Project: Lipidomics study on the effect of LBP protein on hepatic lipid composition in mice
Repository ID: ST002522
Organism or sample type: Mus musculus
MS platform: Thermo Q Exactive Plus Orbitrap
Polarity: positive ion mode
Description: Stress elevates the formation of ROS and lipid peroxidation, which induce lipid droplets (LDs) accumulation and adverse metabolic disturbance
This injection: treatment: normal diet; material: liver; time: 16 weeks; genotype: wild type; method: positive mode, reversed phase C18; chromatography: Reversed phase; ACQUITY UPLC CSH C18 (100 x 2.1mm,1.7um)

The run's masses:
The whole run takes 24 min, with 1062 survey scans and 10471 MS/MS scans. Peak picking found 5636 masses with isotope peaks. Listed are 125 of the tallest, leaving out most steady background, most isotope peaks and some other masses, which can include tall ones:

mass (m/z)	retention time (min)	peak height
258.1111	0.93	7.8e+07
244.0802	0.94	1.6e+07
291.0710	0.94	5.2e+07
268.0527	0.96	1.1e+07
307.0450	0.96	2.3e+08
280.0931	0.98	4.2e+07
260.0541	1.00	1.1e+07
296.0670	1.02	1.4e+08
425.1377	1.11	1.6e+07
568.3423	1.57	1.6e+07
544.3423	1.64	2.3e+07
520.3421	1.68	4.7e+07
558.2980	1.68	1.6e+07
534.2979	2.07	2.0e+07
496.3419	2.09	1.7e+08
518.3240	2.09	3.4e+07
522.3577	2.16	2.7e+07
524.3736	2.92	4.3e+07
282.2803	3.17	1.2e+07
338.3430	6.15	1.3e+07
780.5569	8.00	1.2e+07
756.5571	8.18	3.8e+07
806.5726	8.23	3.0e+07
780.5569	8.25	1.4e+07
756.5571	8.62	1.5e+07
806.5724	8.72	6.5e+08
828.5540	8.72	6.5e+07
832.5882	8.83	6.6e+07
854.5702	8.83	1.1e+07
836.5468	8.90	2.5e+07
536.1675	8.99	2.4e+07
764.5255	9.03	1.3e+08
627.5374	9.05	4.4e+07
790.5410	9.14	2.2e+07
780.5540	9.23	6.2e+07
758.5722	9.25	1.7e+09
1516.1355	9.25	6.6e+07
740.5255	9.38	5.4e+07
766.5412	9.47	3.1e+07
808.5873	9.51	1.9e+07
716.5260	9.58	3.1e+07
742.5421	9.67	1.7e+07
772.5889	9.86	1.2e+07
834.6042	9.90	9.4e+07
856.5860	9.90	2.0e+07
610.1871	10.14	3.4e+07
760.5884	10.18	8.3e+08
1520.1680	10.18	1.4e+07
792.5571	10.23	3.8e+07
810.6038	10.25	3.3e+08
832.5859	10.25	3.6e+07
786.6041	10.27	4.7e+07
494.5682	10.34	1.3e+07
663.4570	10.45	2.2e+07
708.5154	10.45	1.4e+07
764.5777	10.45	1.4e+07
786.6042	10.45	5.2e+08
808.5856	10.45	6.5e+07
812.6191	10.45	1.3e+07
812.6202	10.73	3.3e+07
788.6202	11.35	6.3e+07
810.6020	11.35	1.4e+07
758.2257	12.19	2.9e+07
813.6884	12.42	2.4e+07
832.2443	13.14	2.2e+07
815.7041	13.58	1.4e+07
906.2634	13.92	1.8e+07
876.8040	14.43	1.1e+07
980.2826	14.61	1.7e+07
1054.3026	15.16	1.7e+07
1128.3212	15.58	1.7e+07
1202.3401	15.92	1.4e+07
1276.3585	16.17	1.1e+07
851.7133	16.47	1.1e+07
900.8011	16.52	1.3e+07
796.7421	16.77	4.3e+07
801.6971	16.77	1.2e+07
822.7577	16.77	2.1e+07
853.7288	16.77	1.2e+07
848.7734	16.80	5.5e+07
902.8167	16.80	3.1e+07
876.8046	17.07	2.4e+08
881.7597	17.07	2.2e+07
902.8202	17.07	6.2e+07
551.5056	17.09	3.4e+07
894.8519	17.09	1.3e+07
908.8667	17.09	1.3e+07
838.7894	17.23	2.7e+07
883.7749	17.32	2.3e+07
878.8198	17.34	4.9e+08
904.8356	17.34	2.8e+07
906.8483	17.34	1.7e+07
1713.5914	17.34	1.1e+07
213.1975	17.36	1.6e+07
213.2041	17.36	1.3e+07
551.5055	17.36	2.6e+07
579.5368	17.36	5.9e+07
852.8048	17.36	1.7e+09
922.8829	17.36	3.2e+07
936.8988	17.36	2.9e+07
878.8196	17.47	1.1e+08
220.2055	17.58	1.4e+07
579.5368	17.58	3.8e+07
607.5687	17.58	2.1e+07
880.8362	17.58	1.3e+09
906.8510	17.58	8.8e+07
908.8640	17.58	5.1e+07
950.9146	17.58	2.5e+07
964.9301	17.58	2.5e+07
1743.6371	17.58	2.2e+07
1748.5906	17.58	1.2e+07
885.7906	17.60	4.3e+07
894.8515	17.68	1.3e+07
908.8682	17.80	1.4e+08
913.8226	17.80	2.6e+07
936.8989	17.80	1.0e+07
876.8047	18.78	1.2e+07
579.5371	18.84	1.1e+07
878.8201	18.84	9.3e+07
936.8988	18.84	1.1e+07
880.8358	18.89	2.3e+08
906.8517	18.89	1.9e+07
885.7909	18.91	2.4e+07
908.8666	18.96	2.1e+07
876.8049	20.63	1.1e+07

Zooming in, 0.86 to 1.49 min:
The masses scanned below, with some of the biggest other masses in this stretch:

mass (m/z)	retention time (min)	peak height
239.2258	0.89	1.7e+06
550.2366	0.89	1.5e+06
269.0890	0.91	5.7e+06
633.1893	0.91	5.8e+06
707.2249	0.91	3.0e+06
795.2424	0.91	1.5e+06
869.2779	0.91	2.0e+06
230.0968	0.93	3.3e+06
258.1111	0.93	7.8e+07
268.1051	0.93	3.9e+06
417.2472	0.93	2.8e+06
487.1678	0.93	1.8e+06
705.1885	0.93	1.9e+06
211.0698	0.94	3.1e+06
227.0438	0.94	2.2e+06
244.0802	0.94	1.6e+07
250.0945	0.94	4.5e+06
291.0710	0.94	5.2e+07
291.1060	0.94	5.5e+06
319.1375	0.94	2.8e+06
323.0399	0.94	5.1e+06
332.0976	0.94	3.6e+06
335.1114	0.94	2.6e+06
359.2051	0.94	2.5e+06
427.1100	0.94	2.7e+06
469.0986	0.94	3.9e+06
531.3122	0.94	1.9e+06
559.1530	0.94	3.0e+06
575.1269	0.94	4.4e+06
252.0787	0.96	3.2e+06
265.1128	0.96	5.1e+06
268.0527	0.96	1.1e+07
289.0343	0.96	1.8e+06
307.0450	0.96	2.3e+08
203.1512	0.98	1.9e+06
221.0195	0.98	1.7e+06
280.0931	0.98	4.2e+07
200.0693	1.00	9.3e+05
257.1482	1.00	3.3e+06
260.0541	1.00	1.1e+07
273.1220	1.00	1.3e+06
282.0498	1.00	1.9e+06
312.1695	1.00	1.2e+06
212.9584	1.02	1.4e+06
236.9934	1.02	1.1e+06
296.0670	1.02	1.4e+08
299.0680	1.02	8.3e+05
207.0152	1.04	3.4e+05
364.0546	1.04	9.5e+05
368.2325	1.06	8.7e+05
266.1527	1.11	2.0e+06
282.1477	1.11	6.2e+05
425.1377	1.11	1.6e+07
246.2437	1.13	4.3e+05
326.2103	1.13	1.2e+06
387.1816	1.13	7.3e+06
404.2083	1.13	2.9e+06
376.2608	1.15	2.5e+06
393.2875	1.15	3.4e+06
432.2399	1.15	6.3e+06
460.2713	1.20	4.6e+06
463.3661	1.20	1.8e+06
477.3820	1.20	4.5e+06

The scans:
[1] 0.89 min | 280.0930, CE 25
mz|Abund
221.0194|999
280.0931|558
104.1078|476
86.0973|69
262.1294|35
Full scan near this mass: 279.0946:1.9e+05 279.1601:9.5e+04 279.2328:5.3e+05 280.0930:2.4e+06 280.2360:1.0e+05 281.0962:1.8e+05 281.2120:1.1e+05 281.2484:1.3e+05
Mass differences fit C3H9N to 221.0194. Peaks explained: 104.1078 C5H14NO+, 86.0973 C5H12N+. Glycero-3-phosphocholine, C[N+](C)(C)CCOP(=O)([O-])OCC(O)CO; C8H20NO6P, [M+Na]+. No standard was run.

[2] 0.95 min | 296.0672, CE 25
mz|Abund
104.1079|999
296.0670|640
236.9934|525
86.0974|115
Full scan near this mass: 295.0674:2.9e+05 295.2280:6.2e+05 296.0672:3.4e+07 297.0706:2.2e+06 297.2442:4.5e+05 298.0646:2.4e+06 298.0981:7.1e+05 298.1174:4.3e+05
Fragment formulas: 104.1079 C5H14NO+, 86.0974 C5H12N+. Glycero-3-phosphocholine, C[N+](C)(C)CCOP(=O)([O-])OCC(O)CO; C8H20NO6P, [M+K]+. No standard was run.
Candidates for C8H20NO6P [M+K]+, with the chance of each: Glycero-3-phosphocholine, C[N+](C)(C)CCOP(=O)([O-])OCC(O)CO, p=0.95; other, p=0.05

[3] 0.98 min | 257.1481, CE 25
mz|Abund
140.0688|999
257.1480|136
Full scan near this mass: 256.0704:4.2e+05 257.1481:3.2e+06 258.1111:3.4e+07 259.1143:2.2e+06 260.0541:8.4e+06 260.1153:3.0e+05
The ion is C10H22N2NaO4+. Another ion of the same compound would help confirm this.

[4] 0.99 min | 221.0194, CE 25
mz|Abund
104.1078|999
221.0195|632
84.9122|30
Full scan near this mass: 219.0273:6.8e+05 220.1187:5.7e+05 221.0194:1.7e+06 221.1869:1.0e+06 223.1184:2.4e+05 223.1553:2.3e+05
The ion is C5H11NaO6P+. May be an in-source fragment. Much of the strong signal is not assigned to this ion.

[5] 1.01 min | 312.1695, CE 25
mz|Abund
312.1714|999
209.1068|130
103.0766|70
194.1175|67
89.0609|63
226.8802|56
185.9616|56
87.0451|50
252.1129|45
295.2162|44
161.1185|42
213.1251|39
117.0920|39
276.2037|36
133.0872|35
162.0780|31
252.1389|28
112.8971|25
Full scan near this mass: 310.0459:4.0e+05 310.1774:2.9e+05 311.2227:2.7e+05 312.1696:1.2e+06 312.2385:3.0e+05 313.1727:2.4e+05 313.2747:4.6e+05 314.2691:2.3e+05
Low-mass fragments fit 161.1185 C8H17O3+, 117.0920 C6H13O2+, 103.0766 C5H11O2+, 89.0609 C4H9O2+, 87.0451 C4H7O2+. Commonly read as 89.0609 (polyethylene glycol unit), though other structures fit. No confident formula. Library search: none.

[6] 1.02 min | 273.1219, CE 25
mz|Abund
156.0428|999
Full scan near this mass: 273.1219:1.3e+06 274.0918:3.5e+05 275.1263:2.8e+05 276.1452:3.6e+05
Ion formula probably C10H22KN2O4+. Another ion of the same compound would help confirm this.

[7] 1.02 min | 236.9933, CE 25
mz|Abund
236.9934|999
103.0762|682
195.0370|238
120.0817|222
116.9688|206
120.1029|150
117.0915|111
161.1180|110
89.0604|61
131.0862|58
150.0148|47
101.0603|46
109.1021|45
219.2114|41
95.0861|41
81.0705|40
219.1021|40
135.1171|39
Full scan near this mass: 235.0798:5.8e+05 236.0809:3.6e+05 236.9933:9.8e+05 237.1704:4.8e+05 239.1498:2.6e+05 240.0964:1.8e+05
No confident formula. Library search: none.

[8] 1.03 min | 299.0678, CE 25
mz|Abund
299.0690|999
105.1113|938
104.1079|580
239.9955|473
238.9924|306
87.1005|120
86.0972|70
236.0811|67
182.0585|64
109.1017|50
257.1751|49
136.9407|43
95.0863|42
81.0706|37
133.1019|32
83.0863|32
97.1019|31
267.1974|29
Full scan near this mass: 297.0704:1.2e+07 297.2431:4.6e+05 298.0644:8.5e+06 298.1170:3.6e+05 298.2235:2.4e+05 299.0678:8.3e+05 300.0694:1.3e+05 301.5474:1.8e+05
Mass differences fit C3H9N to 239.9955. Low-mass fragments fit 109.1017 C8H13+, 86.0972 C5H12N+. No confident formula. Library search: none.

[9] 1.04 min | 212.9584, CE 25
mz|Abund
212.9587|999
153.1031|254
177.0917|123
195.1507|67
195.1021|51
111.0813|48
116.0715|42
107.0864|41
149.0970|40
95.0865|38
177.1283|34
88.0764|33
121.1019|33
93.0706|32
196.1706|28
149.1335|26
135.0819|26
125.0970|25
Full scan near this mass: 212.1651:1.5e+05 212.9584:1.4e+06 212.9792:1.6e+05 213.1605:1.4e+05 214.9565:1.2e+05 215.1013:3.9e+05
No confident formula. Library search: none.

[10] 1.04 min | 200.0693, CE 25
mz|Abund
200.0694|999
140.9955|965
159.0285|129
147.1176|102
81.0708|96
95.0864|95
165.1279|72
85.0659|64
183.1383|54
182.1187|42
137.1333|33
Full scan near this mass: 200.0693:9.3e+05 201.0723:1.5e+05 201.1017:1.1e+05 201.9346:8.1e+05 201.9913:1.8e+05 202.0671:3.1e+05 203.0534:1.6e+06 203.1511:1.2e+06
Mass differences fit C3H9N to 140.9955. Low-mass fragments fit 85.0659 C5H9O+, 81.0708 C6H9+. No confident formula. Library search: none.

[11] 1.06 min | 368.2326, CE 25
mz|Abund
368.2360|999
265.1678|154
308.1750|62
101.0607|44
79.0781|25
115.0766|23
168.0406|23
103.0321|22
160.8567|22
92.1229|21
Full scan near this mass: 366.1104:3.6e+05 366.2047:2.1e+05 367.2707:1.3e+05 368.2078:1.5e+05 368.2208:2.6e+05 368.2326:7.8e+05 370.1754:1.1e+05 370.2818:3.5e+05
Low-mass fragments fit 115.0766 C6H11O2+, 101.0607 C5H9O2+. No confident formula. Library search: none.

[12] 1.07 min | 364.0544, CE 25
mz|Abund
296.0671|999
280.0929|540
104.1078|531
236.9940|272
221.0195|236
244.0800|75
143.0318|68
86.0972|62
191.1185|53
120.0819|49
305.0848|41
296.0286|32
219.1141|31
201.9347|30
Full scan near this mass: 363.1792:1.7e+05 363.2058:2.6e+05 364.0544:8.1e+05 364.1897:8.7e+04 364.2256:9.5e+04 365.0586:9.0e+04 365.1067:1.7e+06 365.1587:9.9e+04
Ion formula probably C9H21KNNaO8P+. Another ion of the same compound would help confirm this.

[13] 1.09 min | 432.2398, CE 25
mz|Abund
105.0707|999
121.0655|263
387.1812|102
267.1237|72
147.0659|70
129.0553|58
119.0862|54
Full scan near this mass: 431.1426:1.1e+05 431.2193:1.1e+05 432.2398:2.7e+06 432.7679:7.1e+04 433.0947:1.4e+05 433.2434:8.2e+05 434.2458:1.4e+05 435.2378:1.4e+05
Peaks explained: 121.0655 C8H9O+, 105.0707 C8H9+. Ion C24H34NO6+, likely [M+NH4]+ of C24H30O6; structure open.

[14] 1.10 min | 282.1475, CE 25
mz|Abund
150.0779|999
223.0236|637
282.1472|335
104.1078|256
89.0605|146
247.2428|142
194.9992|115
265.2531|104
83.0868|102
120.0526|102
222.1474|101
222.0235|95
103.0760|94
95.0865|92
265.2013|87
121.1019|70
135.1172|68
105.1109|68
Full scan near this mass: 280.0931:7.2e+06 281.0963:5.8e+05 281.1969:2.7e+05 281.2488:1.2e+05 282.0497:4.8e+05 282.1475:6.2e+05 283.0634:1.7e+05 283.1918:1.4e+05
Low-mass fragments fit 104.1078 C5H14NO+, 103.0760 C5H11O2+, 95.0865 C7H11+, 89.0605 C4H9O2+, 83.0868 C6H11+. Commonly read as 104.1078 (choline), though other structures fit. No confident formula. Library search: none. The spectrum may be mixed.

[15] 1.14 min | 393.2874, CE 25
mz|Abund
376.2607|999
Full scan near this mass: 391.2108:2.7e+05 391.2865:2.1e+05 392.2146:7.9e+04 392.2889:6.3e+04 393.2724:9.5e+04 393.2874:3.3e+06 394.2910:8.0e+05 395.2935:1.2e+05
Ion formula probably C21H37N4O3+. Another ion of the same compound would help confirm this.

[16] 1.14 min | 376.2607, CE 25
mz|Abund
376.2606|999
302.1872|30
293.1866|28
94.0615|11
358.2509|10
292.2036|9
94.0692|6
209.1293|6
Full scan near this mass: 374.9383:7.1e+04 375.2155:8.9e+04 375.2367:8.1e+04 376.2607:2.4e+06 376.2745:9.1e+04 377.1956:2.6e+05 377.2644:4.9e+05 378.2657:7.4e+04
Mass differences fit H2O to 358.2509. Ion formula probably C21H34N3O3+. Another ion of the same compound would help confirm this.

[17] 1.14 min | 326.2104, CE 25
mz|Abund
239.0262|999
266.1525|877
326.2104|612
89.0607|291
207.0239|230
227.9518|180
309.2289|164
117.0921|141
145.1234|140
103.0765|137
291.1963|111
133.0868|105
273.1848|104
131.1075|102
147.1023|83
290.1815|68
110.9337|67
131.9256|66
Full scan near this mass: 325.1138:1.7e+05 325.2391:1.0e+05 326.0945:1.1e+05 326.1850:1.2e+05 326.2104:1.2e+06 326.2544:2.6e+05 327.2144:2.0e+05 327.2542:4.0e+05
Low-mass fragments fit 145.1234 C8H17O2+, 133.0868 C6H13O3+, 117.0921 C6H13O2+, 103.0765 C5H11O2+, 89.0607 C4H9O2+. Commonly read as 89.0607 (polyethylene glycol unit), though other structures fit. No confident formula. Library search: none.

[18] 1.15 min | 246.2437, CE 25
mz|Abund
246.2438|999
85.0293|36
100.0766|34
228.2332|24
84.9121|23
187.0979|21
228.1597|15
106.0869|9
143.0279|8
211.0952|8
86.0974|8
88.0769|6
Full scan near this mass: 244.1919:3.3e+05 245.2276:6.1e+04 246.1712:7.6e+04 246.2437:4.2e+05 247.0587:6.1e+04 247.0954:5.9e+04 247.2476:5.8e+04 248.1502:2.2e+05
Mass differences fit H2O to 228.2332. The ion is C14H32NO2+.

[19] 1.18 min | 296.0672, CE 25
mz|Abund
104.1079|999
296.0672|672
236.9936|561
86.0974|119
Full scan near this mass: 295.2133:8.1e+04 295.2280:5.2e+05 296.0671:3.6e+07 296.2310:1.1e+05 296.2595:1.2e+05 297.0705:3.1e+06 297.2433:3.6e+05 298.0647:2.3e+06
Assigned product ions: 236.9936 C5H11KO6P+, 104.1079 C5H14NO+, 86.0974 C5H12N+. Glycero-3-phosphocholine, C[N+](C)(C)CCOP(=O)([O-])OCC(O)CO; C8H20NO6P, [M+K]+. No standard was run.
Candidates for C8H20NO6P [M+K]+, with the chance of each: Glycero-3-phosphocholine, C[N+](C)(C)CCOP(=O)([O-])OCC(O)CO, p=0.95; other, p=0.05

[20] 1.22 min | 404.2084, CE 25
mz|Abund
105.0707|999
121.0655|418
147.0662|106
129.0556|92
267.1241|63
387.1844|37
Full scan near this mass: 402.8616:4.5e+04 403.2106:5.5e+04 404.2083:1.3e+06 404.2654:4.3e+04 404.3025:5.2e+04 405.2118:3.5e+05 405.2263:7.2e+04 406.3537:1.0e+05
Fragment formulas: 147.0662 C6H11O4+, 129.0556 C6H9O3+, 121.0655 C8H9O+, 105.0707 C8H9+. Ion C22H30NO6+, likely [M+NH4]+ of C22H26O6; structure open.
Candidates for C22H26O6 [M+NH4]+, with the chance of each: Cc1ccc(C2OC3COC(c4ccc(C)cc4)OC3C(C(O)CO)O2)cc1, p=0.47; Cc1ccc(C2OCC(C(O)C(O)C3COC(c4ccc(C)cc4)O3)O2)cc1, p=0.09; Cc1ccccc1C1OC2COC(c3ccccc3C)OC2C(C(O)CO)O1, p=0.04; Cc1ccc(C2OCC(C3OC(c4ccc(C)cc4)OC3C(O)CO)O2)cc1, p=0.03; other, p=0.37

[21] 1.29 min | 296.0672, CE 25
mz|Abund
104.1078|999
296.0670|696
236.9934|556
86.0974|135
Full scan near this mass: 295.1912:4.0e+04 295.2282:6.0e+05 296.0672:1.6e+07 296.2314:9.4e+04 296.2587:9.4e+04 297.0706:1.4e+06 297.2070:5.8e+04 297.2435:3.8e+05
Assigned product ions: 104.1078 C5H14NO+, 86.0974 C5H12N+. Glycero-3-phosphocholine, C[N+](C)(C)CCOP(=O)([O-])OCC(O)CO; C8H20NO6P, [M+K]+. No standard was run. Class: Glycerophospholipids.
Candidates for C8H20NO6P [M+K]+, with the chance of each: Glycero-3-phosphocholine, C[N+](C)(C)CCOP(=O)([O-])OCC(O)CO, p=0.95; other, p=0.05

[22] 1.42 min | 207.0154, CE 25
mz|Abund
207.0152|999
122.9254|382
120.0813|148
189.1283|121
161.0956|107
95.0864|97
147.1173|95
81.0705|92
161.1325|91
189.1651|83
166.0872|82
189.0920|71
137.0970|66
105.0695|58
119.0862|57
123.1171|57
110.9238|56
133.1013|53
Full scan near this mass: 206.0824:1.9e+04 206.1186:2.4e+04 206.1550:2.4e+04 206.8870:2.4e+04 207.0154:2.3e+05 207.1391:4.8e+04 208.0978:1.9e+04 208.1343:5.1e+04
No confident formula. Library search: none.

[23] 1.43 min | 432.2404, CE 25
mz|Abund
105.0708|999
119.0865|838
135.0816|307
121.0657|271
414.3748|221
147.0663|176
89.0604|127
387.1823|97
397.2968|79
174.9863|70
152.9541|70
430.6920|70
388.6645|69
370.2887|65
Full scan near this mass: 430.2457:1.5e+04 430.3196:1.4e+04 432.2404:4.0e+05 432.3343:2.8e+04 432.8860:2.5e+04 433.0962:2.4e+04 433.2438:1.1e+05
Peaks explained: 135.0816 C9H11O+, 121.0657 C8H9O+, 119.0865 C9H11+, 105.0708 C8H9+. Ion C24H34NO6+, likely [M+NH4]+ of C24H30O6; structure open.

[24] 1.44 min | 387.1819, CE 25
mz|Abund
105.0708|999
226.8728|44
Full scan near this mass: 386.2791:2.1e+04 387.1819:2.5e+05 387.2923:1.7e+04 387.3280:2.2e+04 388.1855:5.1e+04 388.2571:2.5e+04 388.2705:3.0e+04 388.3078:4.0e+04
This mass peaks at the same time as that of scan 20, and together they fit one molecule, C22H26O6, as [M+NH4]+ there and [M+H]+ here. That would make the ion C22H27O6+.

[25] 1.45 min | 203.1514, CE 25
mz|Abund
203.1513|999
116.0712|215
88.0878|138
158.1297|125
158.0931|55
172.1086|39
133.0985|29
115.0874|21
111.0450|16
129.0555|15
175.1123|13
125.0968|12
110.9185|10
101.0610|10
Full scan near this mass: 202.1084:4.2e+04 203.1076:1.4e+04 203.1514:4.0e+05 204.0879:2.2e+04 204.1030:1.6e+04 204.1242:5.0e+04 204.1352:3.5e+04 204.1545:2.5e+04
Mass differences fit CH5N to 172.1086, CH3NO to 158.1297, C2H7N to 158.0931. Fragment formulas: 158.1297 C7H16N3O+, 116.0712 C5H10NO2+, 88.0878 C3H10N3+. [M+H]+ of C8H18N4O2; best candidate, uncertain: Symmetric dimethylarginine, CN=C(NC)NCCCC(N)C(=O)O. Class: Carboxylic acids and derivatives.
Candidates for C8H18N4O2 [M+H]+, with the chance of each: Symmetric dimethylarginine, CN=C(NC)NCCCC(N)C(=O)O, p=0.51; N,N-dimethylarginine, [H]N=C(NCCCC(N)C(=O)O)N(C)C, p=0.12; other, p=0.37

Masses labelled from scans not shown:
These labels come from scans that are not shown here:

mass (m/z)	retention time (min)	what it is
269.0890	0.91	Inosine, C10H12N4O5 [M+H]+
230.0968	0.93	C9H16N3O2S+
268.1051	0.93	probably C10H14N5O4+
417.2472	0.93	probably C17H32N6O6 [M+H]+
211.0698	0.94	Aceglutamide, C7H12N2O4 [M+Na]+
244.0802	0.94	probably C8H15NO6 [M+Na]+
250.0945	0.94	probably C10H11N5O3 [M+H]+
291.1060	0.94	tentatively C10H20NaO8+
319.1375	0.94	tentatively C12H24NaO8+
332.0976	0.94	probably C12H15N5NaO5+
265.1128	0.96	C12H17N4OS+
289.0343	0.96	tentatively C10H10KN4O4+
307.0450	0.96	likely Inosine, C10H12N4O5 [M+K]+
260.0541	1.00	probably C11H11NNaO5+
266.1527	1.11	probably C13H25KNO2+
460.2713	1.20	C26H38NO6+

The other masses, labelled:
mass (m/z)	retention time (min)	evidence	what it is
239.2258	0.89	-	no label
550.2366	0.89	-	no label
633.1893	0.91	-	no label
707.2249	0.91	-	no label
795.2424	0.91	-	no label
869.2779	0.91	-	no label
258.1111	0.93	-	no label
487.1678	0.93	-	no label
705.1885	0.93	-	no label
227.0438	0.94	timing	probably [M+K]+ of the molecule that gives 211.0698 (Aceglutamide)
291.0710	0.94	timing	probably [M+Na]+ of the molecule that gives 307.0450 (likely Inosine)
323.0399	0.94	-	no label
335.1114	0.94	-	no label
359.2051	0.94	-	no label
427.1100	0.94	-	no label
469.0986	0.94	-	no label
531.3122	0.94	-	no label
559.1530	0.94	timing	probably [2M+Na]+ of the molecule that gives 307.0450 (likely Inosine)
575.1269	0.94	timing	probably [2M+K]+ of the molecule that gives 307.0450 (likely Inosine)
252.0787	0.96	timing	probably [M+Na]+ of the molecule that gives 230.0968 (C9H15N3O2S)
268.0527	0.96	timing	probably [M+K]+ of the molecule that gives 230.0968 (C9H15N3O2S)
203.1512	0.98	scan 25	tentatively Symmetric dimethylarginine, C8H18N4O2 [M+H]+
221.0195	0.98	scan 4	probably C5H11NaO6P+ (the spectrum may be mixed)
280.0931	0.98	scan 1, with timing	probably [M+Na]+ of the molecule that gives 296.0670 (Glycero-3-phosphocholine)
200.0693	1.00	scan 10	no label
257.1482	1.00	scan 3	probably C10H22N2NaO4+
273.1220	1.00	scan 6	tentatively C10H22KN2O4+
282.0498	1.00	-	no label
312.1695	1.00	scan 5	no label
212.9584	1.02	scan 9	no label
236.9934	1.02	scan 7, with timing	probably an in-source fragment of the molecule that gives 364.0546 (tentatively C9H21KNNaO8P+)
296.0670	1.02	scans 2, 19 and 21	Glycero-3-phosphocholine, C8H20NO6P [M+K]+
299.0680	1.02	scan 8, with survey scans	probably an isotope peak of 296.0670
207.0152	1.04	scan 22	no label
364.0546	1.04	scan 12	tentatively C9H21KNNaO8P+
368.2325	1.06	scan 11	no label
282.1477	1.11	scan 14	no label
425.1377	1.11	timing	probably [M+K]+ of the molecule that gives 404.2083 (C22H26O6)
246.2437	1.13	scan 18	probably C14H32NO2+
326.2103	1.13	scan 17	no label
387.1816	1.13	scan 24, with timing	probably [M+H]+ of the molecule that gives 404.2083 (C22H26O6)
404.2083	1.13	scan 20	probably C22H26O6 [M+NH4]+
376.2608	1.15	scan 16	tentatively C21H34N3O3+
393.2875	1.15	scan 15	tentatively C21H37N4O3+
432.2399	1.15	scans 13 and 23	probably C24H30O6 [M+NH4]+
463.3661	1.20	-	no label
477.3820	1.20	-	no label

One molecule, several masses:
- At 0.93 min, 3 masses probably come from one molecule, C9H15N3O2S: 230.0968 [M+H]+, 252.0787 [M+Na]+ and 268.0527 [M+K]+.
- At 0.94 min, 2 masses probably come from one molecule, Aceglutamide (C7H12N2O4): 211.0698 [M+Na]+ and 227.0438 [M+K]+.
- At 0.96 min, 4 masses probably come from one molecule, likely Inosine (C10H12N4O5): 307.0450 [M+K]+, 291.0710 [M+Na]+, 559.1530 [2M+Na]+ and 575.1269 [2M+K]+.
- At 1.02 min, 2 masses probably come from one molecule, Glycero-3-phosphocholine (C8H20NO6P): 296.0670 [M+K]+ and 280.0931 [M+Na]+.
- At 1.13 min, 3 masses probably come from one molecule, C22H26O6: 404.2083 [M+NH4]+, 387.1816 [M+H]+ and 425.1377 [M+K]+.